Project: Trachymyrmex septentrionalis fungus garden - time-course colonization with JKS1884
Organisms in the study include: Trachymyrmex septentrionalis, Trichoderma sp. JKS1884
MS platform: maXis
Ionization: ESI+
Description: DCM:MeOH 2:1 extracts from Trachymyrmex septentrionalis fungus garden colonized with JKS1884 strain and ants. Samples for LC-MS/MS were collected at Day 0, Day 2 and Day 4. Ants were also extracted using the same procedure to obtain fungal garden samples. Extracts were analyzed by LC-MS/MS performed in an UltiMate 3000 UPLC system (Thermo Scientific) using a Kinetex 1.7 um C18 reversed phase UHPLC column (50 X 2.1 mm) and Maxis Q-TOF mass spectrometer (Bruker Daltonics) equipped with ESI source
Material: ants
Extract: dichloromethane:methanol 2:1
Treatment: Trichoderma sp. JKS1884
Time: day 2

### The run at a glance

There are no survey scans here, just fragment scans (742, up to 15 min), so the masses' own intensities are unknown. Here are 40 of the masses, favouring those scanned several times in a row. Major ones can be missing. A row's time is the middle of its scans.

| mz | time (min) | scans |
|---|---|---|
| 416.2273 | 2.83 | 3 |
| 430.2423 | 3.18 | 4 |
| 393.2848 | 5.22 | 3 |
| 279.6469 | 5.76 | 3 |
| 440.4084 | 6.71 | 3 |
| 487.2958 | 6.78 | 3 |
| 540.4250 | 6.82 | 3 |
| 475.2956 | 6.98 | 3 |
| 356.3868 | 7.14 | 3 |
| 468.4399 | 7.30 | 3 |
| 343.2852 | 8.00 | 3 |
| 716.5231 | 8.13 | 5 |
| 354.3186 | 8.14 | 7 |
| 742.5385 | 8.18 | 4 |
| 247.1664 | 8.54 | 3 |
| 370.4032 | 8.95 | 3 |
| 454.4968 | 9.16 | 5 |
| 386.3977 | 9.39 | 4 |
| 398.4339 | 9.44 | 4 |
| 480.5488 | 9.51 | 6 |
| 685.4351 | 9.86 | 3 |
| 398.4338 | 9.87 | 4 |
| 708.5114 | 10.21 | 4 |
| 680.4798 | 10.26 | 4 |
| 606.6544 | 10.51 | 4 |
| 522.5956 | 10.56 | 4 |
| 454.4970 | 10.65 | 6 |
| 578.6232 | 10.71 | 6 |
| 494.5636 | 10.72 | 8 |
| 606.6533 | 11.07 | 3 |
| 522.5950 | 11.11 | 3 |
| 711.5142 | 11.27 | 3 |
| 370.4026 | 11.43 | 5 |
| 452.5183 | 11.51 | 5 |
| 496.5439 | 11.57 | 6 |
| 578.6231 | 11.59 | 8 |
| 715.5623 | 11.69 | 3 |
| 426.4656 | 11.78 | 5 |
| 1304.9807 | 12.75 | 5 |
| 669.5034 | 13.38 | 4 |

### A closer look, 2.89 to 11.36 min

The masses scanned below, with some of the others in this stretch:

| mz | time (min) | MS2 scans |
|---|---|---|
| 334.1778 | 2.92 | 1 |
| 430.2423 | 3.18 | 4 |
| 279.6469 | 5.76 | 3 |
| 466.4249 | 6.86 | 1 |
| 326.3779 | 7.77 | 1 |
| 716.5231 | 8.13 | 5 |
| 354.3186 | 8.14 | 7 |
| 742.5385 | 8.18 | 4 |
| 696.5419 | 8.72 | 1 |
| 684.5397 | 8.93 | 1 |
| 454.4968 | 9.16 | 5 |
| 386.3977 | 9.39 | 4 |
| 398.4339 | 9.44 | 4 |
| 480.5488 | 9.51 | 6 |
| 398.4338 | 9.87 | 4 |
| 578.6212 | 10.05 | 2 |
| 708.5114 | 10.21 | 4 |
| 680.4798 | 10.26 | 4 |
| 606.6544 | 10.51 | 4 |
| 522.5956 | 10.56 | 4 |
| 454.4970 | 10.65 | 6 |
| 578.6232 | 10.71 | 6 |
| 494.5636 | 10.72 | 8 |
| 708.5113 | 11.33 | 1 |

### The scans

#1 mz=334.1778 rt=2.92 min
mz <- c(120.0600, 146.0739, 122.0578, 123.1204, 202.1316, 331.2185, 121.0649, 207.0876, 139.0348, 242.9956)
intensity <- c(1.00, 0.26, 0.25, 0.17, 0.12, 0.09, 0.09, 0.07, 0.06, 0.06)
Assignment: Candidate ion formulas, none certain: C14H28N3O4S+ 0.11.

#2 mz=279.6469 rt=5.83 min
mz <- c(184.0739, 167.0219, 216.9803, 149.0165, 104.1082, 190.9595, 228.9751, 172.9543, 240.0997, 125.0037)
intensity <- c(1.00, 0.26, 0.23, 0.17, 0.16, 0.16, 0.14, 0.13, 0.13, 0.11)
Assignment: No annotation.

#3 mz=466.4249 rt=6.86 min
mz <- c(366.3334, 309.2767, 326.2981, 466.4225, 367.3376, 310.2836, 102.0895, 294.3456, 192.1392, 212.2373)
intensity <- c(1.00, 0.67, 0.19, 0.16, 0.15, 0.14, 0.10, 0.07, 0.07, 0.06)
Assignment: The ion is C29H56NO3+. A better scan would help confirm this.

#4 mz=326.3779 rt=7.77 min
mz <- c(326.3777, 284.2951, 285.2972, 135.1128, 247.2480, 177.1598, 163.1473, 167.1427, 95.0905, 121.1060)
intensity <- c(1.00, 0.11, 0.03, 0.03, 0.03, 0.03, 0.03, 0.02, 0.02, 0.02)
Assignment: Tentative composition C22H48N+.

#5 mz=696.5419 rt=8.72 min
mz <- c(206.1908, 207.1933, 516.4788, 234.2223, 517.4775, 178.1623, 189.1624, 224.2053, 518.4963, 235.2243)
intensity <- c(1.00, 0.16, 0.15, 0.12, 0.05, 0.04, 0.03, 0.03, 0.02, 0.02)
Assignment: Tentatively the lipid HexCer 34:3;O2 (C40H73NO8, [M+H]+).
Assigned peaks:
206.1908 C14H24N+
234.2223 C16H28N+
516.4788 C34H62NO2+
517.4775 C38H61+

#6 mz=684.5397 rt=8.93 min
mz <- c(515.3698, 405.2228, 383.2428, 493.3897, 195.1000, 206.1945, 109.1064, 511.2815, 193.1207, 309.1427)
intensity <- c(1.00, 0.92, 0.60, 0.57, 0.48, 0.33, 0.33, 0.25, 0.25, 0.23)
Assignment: No annotation.

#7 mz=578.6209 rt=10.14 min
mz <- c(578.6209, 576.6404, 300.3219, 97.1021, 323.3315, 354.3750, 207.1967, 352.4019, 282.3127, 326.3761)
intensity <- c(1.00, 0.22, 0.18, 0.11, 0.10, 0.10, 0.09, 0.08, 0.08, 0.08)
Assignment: Fragments with one fitting formula: 97.1021 C7H13+.

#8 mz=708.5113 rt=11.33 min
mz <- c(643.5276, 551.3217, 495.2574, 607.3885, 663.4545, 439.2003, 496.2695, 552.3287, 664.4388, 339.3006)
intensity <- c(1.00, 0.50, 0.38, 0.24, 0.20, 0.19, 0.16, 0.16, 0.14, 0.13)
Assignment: No confident match or formula.

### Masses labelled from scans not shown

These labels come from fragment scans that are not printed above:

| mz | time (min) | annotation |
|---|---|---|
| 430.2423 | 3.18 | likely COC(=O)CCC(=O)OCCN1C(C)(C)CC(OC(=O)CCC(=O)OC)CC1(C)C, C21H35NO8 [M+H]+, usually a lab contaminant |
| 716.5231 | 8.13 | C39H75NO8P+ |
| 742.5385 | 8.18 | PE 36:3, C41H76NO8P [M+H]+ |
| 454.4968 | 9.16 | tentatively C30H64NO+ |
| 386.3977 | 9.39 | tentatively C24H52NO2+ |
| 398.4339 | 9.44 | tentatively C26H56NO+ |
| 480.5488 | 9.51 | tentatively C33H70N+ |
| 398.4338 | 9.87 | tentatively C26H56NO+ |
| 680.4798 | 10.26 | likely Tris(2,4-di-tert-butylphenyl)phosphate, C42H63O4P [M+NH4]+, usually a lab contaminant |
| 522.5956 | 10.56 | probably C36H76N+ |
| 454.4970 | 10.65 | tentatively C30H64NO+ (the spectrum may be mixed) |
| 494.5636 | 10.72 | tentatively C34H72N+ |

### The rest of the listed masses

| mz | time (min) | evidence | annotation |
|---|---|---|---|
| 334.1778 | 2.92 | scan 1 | unknown |
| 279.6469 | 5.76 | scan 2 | unknown |
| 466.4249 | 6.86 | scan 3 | probably C29H56NO3+ |
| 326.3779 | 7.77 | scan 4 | tentatively C22H48N+ |
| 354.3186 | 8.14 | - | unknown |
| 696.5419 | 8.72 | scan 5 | tentatively HexCer 34:3;O2, C40H73NO8 [M+H]+ |
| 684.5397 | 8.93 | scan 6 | unknown |
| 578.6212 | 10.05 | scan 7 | unknown |
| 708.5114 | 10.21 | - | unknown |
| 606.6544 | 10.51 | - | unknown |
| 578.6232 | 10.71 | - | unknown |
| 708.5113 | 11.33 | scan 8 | unknown |